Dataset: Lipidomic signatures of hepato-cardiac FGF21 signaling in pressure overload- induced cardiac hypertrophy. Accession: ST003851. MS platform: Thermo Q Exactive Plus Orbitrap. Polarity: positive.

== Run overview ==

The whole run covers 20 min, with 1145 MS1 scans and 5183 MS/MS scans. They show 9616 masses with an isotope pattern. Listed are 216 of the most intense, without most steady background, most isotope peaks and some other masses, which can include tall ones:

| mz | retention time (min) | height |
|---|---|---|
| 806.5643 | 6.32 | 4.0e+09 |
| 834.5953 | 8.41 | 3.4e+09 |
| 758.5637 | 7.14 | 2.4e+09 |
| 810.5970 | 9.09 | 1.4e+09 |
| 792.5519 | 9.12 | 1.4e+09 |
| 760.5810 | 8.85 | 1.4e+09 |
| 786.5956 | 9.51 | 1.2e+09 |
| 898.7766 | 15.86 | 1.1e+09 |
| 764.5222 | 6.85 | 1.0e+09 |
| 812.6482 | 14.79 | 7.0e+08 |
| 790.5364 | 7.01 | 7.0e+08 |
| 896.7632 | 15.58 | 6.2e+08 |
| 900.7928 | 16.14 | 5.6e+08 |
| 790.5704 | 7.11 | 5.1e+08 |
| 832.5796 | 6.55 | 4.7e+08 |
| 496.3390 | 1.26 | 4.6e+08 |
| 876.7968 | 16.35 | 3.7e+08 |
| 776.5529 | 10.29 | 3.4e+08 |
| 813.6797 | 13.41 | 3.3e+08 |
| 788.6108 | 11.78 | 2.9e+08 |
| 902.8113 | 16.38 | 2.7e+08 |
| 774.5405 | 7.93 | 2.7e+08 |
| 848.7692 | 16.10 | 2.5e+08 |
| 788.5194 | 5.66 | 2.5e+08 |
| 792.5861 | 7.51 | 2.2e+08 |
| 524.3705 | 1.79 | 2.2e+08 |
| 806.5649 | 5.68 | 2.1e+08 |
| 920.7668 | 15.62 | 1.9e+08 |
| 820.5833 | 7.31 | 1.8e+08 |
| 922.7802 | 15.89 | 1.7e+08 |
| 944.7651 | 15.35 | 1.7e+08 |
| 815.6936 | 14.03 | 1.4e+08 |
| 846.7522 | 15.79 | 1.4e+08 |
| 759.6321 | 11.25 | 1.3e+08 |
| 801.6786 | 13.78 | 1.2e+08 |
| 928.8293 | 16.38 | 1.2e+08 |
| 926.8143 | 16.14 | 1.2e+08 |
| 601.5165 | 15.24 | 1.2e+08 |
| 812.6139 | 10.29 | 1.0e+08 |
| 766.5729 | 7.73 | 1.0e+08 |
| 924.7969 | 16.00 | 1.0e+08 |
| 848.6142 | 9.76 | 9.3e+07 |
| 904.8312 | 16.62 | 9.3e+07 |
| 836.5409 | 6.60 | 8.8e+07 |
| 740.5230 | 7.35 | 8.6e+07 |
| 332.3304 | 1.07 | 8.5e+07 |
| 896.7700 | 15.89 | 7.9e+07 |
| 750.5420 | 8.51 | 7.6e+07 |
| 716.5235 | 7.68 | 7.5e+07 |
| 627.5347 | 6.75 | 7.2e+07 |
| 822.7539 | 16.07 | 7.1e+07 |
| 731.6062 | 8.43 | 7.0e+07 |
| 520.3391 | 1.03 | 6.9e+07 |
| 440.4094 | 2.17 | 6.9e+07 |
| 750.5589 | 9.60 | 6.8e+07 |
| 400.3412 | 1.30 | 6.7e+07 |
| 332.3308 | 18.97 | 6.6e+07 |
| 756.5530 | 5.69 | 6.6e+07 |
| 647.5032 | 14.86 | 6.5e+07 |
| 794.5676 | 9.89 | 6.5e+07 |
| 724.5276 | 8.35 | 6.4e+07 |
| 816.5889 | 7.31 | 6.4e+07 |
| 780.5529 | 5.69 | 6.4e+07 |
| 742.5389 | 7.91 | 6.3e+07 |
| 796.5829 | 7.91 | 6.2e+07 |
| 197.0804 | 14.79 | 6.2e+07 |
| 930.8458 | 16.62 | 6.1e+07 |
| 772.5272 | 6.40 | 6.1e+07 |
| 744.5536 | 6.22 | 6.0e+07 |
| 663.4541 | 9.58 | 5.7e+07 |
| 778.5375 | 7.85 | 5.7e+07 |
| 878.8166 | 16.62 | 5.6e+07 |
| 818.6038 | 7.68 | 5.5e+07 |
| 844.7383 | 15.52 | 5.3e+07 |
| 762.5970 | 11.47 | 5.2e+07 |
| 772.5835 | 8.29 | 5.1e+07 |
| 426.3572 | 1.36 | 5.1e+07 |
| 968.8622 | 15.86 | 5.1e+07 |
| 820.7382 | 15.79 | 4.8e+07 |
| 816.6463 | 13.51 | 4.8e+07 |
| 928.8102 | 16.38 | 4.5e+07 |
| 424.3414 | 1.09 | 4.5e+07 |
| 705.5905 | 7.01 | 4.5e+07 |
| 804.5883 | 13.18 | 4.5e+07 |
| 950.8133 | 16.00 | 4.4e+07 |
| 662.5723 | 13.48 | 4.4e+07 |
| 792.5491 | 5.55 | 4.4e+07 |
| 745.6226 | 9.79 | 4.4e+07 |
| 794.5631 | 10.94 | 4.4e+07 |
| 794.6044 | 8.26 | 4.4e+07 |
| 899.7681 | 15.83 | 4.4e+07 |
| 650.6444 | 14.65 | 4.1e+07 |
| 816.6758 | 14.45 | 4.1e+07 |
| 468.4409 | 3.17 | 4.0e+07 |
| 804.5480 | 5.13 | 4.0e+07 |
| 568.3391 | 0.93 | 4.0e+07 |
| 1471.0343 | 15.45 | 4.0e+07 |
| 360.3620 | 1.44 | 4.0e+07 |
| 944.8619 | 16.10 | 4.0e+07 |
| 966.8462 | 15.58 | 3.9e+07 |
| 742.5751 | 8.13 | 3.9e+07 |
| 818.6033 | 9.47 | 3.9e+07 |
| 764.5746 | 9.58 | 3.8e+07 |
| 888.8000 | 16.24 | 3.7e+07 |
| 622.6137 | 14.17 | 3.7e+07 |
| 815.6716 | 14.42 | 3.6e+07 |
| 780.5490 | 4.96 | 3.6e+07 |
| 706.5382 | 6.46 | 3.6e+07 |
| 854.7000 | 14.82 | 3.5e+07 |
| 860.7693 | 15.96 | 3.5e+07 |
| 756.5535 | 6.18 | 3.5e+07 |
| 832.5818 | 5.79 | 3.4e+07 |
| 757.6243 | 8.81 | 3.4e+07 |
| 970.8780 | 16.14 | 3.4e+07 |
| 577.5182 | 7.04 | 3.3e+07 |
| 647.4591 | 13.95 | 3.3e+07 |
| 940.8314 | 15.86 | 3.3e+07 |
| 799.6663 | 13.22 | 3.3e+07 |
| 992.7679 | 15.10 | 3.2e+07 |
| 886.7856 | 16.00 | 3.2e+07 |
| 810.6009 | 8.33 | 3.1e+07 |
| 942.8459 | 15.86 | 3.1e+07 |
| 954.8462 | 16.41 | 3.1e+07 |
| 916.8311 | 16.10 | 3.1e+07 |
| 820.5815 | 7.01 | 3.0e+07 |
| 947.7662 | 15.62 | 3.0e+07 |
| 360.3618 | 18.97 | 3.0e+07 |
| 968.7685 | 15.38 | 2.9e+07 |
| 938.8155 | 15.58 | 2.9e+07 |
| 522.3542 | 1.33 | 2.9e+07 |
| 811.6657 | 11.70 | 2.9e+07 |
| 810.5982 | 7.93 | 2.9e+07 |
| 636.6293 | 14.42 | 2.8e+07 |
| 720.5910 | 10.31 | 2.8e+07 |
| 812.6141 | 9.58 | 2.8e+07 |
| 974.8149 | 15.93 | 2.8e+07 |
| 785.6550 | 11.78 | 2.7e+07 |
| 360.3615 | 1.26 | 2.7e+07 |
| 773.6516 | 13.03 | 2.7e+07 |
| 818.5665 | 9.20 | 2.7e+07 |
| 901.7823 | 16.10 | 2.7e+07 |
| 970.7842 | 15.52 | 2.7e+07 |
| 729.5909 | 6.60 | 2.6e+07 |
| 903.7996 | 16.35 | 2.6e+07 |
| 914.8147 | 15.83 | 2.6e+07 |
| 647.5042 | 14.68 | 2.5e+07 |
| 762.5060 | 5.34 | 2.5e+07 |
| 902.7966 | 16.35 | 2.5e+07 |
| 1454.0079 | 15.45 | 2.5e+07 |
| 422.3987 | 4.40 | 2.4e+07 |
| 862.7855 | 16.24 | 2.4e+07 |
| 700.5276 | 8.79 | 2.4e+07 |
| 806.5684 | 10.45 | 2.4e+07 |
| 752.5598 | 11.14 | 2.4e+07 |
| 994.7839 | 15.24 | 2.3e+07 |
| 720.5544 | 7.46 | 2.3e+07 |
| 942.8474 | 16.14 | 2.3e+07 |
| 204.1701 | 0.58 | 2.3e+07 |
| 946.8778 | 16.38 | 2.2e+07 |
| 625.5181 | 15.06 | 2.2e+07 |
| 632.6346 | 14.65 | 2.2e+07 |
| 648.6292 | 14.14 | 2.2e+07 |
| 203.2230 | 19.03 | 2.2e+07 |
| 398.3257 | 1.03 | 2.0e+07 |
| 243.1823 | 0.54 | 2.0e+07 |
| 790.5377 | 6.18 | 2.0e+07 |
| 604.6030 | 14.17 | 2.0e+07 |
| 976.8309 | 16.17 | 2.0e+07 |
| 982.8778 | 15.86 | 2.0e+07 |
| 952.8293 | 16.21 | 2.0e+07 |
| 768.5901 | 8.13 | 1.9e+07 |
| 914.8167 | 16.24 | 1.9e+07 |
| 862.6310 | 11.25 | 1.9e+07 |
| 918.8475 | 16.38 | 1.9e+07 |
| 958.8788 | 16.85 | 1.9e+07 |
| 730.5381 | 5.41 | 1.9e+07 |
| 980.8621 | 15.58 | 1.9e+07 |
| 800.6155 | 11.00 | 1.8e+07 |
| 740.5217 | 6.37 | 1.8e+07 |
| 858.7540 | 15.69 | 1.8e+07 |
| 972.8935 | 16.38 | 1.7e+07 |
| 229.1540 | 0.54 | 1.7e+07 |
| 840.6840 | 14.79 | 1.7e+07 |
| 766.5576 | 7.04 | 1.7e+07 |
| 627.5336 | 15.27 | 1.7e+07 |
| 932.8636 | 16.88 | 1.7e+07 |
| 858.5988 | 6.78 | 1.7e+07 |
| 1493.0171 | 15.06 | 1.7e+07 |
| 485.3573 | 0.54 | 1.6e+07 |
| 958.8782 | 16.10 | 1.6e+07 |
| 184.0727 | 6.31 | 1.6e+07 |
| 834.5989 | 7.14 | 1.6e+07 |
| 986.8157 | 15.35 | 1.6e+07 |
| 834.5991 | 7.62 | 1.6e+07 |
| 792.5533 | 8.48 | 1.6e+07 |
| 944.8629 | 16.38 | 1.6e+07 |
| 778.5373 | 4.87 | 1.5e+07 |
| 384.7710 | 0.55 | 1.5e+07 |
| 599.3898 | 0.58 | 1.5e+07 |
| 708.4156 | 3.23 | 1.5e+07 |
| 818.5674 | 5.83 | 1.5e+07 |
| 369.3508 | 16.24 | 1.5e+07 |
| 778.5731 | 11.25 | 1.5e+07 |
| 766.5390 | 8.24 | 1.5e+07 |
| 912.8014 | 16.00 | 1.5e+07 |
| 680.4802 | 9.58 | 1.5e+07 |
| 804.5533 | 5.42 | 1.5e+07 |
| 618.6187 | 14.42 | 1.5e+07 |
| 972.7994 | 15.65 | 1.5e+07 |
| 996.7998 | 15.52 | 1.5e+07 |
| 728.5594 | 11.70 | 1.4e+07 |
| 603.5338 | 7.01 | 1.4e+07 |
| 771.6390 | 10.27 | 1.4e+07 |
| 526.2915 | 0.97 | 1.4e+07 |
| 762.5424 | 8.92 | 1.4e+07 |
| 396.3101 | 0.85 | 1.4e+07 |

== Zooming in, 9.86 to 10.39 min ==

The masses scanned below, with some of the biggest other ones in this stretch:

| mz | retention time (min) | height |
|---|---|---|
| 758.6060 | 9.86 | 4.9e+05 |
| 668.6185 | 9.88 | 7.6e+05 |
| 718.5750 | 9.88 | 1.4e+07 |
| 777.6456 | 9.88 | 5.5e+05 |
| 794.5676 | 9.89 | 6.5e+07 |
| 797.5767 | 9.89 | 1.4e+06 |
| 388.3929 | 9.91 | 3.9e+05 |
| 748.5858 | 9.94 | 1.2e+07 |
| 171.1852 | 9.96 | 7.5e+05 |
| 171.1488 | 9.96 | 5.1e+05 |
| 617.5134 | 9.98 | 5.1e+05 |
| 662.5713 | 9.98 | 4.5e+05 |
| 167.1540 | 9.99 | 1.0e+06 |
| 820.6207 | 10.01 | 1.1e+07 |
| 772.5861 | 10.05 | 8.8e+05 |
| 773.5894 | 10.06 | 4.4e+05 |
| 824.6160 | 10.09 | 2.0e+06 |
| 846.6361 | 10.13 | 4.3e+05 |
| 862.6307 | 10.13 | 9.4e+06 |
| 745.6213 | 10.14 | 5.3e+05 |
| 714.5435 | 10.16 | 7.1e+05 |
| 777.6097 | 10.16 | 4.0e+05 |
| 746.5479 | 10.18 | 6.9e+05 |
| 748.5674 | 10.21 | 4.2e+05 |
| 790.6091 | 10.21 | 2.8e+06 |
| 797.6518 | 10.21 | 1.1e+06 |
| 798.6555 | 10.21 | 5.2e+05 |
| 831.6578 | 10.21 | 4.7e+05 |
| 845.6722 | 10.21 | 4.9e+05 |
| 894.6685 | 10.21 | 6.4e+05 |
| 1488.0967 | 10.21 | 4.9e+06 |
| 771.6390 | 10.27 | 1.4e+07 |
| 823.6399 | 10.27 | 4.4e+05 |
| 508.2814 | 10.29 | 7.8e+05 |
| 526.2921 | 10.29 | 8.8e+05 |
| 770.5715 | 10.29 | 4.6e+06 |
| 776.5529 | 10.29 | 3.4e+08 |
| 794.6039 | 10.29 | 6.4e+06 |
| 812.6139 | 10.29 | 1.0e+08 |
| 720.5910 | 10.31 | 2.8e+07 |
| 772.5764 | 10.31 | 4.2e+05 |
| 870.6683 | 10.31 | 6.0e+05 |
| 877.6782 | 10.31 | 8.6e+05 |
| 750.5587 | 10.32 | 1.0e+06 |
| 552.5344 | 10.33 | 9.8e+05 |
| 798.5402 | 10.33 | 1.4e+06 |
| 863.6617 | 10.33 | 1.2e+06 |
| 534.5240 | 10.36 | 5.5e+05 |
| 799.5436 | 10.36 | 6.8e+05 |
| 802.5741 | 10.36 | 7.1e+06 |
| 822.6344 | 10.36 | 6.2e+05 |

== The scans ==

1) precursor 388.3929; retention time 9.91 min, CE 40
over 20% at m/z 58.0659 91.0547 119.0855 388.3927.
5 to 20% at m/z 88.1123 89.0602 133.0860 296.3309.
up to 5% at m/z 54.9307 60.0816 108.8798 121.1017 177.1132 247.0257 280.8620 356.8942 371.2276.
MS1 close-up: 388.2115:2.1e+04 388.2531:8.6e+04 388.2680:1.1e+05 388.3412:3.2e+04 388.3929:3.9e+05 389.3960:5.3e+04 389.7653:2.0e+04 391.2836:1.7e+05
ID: Likely N-Benzyldimethylstearyl ammonium, CCCCCCCCCCCCCCCCCC[N+](C)(C)Cc1ccccc1 or a close isomer (C27H50N, [M]+). Confidence 0.79.
Annotated peaks: 58.0659 C3H8N+; 60.0816 C3H10N+; 88.1123 C5H14N+; 91.0547 C7H7+; 119.0855 C9H11+; 296.3309 C20H42N+ loss of C7H8; 388.3927 C27H50N+ precursor

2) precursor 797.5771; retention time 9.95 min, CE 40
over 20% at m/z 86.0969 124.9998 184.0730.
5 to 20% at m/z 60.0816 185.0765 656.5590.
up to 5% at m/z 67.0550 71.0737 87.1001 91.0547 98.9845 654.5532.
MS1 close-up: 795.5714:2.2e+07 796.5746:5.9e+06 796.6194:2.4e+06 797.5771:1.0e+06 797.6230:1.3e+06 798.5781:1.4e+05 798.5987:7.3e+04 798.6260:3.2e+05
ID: Tentative composition C44H82N2O8P+. Confidence 0.64. The spectrum may be mixed.
Annotated peaks: 60.0816 C3H10N+; 86.0969 C5H12N+; 98.9845 H4O4P+; 124.9998 C2H6O4P+

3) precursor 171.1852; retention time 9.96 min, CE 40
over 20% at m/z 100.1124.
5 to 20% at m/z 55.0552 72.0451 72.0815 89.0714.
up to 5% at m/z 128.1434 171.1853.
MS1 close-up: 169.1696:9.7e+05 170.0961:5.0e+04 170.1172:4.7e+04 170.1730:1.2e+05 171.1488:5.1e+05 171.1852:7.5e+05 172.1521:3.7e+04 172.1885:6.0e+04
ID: Ion C10H23N2+, likely [M+H]+ of C10H22N2; structure open. Confidence 0.89.
Annotated peaks: 55.0552 C4H7+; 72.0815 C4H10N+ loss of C6H13N; 100.1124 C6H14N+ loss of C4H9N; 128.1434 C8H18N+ loss of C2H5N; 171.1853 C10H23N2+ precursor

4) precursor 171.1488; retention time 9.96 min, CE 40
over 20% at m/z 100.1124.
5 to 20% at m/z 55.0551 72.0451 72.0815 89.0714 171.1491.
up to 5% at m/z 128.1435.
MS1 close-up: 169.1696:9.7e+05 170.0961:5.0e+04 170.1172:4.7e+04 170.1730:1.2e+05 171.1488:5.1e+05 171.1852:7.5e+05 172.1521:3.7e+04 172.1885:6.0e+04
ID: Ion C9H19N2O+, likely [M+H]+ of C9H18N2O; structure open. Confidence 0.87. The spectrum may be mixed.
Possible structures for C9H18N2O [M+H]+ (probability): 2-amino-N-cyclohexylpropanamide, CC(N)C(=O)NC1CCCCC1 (0.21); something else (0.79)
Annotated peaks: 55.0551 C4H7+; 72.0451 C3H6NO+ loss of C6H13N; 72.0815 C4H10N+ loss of C5H9NO; 89.0714 C3H9N2O+ loss of C6H10; 100.1124 C6H14N+ loss of C3H5NO; 171.1491 C9H19N2O+ precursor

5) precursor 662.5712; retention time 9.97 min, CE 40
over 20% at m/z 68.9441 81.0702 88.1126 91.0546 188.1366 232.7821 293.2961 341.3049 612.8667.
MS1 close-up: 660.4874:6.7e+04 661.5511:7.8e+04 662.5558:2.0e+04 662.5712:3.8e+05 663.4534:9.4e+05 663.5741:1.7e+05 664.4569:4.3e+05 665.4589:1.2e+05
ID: Tentative composition C41H76NO5+. Confidence 0.72.
Annotated peaks: 81.0702 C6H9+; 91.0546 C7H7+; 341.3049 C21H41O3+

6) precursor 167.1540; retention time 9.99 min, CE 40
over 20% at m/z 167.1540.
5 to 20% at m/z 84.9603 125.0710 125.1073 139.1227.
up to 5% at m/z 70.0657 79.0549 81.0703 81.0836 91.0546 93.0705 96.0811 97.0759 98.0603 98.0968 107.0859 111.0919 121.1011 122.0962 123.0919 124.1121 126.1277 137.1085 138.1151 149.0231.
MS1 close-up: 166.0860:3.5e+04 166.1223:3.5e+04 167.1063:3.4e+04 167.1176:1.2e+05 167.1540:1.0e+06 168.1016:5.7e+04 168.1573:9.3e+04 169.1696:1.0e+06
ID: Composition C10H19N2+; not identified further. Confidence 0.99.
Annotated peaks: 70.0657 C4H8N+ loss of C6H11N; 79.0549 C6H7+ loss of C4H12N2; 81.0703 C6H9+ loss of C4H10N2; 91.0546 C7H7+; 93.0705 C7H9+ loss of C3H10N2; 96.0811 C6H10N+ loss of C4H9N; 97.0759 C5H9N2+ loss of C5H10; 98.0968 C6H12N+ loss of C4H7N; 107.0859 C8H11+ loss of C2H8N2; 111.0919 C6H11N2+ loss of C4H8; 121.1011 C9H13+ loss of CH6N2; 122.0962 C8H12N+ loss of C2H7N; 123.0919 C7H11N2+ loss of C3H8; 124.1121 C8H14N+ loss of C2H5N; 125.1073 C7H13N2+ loss of C3H6; 126.1277 C8H16N+ loss of C2H3N; 137.1085 C8H13N2+ loss of C2H6; 139.1227 C8H15N2+ loss of C2H4; 167.1540 C10H19N2+ precursor

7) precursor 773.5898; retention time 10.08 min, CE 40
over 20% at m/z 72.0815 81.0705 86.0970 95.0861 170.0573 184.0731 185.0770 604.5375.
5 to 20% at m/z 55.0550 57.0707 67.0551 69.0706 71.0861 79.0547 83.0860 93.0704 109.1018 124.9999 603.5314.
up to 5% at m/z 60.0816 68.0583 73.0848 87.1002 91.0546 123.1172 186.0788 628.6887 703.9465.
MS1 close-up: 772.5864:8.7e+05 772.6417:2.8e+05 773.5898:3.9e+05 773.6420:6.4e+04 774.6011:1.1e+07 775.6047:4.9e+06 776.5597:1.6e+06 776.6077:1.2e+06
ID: Ion C43H83NO8P+, likely [M+H]+ of C43H82NO8P; structure open. Confidence 0.70. Likely class: Glycerophospholipids. What was isolated is the M+1 isotope of that ion.

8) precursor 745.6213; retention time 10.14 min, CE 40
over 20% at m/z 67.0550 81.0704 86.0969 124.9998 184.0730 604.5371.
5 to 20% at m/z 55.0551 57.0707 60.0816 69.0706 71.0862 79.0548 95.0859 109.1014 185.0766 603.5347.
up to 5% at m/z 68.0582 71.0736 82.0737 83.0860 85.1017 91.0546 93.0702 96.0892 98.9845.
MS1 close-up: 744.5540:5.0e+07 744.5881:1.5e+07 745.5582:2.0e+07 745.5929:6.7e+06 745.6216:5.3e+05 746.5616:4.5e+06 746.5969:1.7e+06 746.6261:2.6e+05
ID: Probably SM 37:1;O2, C42H85N2O6P, as [M+H]+. Confidence 0.75. The spectrum may be mixed.
Annotated peaks: 55.0551 C4H7+; 57.0707 C4H9+; 60.0816 C3H10N+; 67.0550 C5H7+; 69.0706 C5H9+; 71.0862 C5H11+; 79.0548 C6H7+; 81.0704 C6H9+; 86.0969 C5H12N+; 93.0702 C7H9+; 95.0859 C7H11+; 109.1014 C8H13+; 124.9998 C2H6O4P+

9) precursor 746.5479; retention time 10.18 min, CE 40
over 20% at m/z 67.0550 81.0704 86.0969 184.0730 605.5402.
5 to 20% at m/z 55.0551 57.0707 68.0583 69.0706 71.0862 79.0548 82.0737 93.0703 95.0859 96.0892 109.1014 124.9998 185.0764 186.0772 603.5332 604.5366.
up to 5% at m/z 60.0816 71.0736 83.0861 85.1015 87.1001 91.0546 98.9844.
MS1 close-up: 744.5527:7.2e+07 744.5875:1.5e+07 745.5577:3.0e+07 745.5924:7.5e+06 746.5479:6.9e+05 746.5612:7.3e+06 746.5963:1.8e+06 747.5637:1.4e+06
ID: Small ions: 109.1014 C8H13+, 95.0859 C7H11+, 93.0703 C7H9+, 86.0969 C5H12N+, 81.0704 C6H9+, 79.0548 C6H7+, 71.0862 C5H11+, 69.0706 C5H9+, 67.0550 C5H7+, 57.0707 C4H9+, 55.0551 C4H7+. No confident formula. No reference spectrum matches. The spectrum may be mixed.

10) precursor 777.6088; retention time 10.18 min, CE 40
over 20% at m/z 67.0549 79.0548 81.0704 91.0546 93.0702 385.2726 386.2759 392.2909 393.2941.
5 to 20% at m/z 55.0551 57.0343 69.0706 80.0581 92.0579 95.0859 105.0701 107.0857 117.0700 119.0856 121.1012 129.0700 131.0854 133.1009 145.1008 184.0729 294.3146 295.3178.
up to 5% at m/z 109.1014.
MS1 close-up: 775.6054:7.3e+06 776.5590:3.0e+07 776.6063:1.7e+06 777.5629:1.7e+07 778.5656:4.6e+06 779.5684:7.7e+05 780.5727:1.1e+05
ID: Small ions: 145.1008 C11H13+, 133.1009 C10H13+, 131.0854 C10H11+, 129.0700 C10H9+, 121.1012 C9H13+, 119.0856 C9H11+, 117.0700 C9H9+, 107.0857 C8H11+, 105.0701 C8H9+, 95.0859 C7H11+, 93.0702 C7H9+, 91.0546 C7H7+, 81.0704 C6H9+, 79.0548 C6H7+, 69.0706 C5H9+, 67.0549 C5H7+, 57.0343 C3H5O+, 55.0551 C4H7+. No confident formula. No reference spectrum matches. The spectrum may be mixed.

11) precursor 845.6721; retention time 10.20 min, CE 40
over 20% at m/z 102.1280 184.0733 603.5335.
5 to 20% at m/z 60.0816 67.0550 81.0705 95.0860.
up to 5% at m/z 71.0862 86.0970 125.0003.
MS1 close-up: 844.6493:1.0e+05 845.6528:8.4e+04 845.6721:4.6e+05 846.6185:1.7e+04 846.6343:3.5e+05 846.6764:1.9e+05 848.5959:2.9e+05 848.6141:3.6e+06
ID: Small ions: 102.1280 C6H16N+, 95.0860 C7H11+, 81.0705 C6H9+, 67.0550 C5H7+, 60.0816 C3H10N+. No confident formula. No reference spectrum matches.

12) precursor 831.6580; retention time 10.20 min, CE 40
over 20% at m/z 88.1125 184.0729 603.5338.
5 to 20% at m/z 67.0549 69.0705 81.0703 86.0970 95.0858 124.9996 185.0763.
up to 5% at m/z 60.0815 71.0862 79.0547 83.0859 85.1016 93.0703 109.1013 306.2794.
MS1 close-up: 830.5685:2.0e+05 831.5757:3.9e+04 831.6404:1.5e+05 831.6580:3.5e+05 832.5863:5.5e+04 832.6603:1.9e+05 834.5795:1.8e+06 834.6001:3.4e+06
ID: Small ions: 95.0858 C7H11+, 88.1125 C5H14N+, 86.0970 C5H12N+, 81.0703 C6H9+, 69.0705 C5H9+, 67.0549 C5H7+. No confident formula. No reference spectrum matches.

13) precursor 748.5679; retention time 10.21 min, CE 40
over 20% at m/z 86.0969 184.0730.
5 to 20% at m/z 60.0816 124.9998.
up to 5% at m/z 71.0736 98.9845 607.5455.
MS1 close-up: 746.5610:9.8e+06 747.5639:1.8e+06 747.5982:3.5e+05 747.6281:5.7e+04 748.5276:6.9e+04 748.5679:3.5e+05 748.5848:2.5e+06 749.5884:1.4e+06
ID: Small ions: 86.0969 C5H12N+, 60.0816 C3H10N+. Formula candidates: C42H79NNaO8+ 0.17. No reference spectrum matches. The spectrum may be mixed.

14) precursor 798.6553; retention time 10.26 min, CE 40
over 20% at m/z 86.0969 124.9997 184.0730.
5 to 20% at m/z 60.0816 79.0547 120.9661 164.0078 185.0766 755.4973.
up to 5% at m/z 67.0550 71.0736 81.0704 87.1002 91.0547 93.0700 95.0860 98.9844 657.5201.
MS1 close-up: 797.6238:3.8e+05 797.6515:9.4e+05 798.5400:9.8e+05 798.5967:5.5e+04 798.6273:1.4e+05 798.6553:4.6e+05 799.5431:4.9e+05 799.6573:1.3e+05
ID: [M+H]+ of SM 41:3;O2, C46H89N2O6P. What was isolated is the M+1 isotope of that ion. Confidence 0.91. The spectrum may be mixed.

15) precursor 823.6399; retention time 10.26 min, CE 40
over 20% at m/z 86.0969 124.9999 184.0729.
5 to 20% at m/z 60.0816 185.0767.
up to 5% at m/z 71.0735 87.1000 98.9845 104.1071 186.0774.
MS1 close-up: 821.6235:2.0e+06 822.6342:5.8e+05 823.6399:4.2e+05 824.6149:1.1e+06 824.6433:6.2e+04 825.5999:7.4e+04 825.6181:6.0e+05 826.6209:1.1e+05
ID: Small ions: 86.0969 C5H12N+, 60.0816 C3H10N+. No confident formula. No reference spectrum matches.

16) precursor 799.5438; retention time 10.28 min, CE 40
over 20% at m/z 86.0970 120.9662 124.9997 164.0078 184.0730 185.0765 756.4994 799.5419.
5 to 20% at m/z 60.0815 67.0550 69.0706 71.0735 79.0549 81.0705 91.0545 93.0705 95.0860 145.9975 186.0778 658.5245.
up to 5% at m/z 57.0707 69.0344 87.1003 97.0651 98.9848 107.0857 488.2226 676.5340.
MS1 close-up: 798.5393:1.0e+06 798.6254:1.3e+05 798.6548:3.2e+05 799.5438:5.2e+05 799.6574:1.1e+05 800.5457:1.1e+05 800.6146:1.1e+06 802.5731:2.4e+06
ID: Tentative composition C45H78NNaO7P+. Confidence 0.88. Likely class: Glycerophospholipids. What was isolated is the M+1 isotope of that ion.

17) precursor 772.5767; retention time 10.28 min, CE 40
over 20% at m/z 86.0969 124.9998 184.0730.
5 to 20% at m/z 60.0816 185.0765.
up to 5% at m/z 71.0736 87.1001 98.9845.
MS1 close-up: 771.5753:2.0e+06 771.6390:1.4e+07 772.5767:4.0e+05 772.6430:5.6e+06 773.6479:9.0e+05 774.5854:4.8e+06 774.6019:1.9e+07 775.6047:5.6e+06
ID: Composition C43H81NO8P+; not identified further. What was isolated is the M+2 isotope of that ion. Confidence 0.90. The spectrum may be mixed.

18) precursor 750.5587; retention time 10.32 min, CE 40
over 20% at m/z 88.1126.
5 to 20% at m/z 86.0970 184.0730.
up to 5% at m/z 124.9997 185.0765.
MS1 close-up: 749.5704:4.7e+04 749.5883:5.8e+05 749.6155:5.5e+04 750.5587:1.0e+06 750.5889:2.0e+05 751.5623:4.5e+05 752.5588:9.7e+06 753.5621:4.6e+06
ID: Small ions: 88.1126 C5H14N+, 86.0970 C5H12N+. No confident formula. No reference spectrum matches.

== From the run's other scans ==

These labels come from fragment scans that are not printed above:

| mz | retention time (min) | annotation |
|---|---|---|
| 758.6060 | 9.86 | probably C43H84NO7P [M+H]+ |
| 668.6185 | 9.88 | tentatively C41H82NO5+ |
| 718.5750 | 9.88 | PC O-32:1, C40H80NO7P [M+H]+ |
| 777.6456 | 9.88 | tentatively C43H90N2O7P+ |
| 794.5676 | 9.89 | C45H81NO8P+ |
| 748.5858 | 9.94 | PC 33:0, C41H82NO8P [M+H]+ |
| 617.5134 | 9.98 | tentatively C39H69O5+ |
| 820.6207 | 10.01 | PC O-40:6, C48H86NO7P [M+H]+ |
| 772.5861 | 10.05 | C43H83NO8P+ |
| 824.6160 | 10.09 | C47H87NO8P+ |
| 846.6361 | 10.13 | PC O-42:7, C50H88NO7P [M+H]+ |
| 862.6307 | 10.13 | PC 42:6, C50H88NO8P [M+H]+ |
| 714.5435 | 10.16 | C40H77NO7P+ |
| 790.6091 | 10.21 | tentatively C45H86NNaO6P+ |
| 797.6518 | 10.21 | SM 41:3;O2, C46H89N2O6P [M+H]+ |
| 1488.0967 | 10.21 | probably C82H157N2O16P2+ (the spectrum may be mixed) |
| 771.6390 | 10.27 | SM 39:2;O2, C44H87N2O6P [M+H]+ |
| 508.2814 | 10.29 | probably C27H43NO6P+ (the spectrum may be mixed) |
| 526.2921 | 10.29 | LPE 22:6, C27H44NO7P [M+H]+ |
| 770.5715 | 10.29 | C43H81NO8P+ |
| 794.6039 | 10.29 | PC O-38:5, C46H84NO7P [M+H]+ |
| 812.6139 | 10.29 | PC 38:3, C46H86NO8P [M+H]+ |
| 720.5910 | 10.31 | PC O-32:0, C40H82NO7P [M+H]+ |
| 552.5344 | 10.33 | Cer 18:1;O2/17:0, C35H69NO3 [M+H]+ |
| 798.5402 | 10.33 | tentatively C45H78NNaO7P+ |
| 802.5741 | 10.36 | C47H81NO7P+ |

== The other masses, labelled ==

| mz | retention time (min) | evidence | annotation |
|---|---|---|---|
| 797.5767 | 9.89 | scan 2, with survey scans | probably an isotope peak of 794.5676, and not the ion that its scan alone suggests |
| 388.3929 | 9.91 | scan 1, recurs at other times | likely N-Benzyldimethylstearyl ammonium or an isomer, C27H50N [M]+, usually a lab contaminant (perhaps background, or a peak's tail) |
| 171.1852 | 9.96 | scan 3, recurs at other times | probably C10H22N2 [M+H]+ (perhaps background, or a peak's tail) |
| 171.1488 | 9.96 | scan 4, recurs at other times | probably C9H18N2O [M+H]+ (the spectrum may be mixed) (perhaps background, or a peak's tail) |
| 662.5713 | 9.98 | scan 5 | tentatively C41H76NO5+ |
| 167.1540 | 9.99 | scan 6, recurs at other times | C10H19N2+ (perhaps background, or a peak's tail) |
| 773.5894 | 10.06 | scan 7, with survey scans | probably an isotope peak of 772.5861 |
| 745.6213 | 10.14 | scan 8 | likely SM 37:1;O2, C42H85N2O6P [M+H]+ (the spectrum may be mixed) |
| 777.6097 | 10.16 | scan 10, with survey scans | probably an isotope peak of 774.6019 |
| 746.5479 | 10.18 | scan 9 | unlabelled |
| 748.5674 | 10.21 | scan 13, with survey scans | probably an isotope peak of 744.5535 |
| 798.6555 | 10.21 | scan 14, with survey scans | probably an isotope peak of 797.6518 |
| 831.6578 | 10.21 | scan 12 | unlabelled |
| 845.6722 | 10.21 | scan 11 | unlabelled |
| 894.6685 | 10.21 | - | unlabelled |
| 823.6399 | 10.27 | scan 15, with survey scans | probably an isotope peak of 822.6344 |
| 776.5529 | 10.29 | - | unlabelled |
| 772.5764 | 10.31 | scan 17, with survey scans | probably an isotope peak of 770.5715 |
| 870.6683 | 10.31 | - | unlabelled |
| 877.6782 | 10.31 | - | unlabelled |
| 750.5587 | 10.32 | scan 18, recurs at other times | unlabelled (perhaps background, or a peak's tail) |
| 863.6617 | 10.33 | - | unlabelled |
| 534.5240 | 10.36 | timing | probably [M+H-H2O]+ of the molecule that gives 552.5344 (Cer 18:1;O2/17:0) |
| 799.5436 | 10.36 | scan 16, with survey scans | probably an isotope peak of 798.5402 |
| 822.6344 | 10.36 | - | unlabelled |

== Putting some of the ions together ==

- At 10.33 min, 2 masses probably come from one molecule, Cer 18:1;O2/17:0 (C35H69NO3): 552.5344 [M+H]+ and 534.5240 [M+H-H2O]+.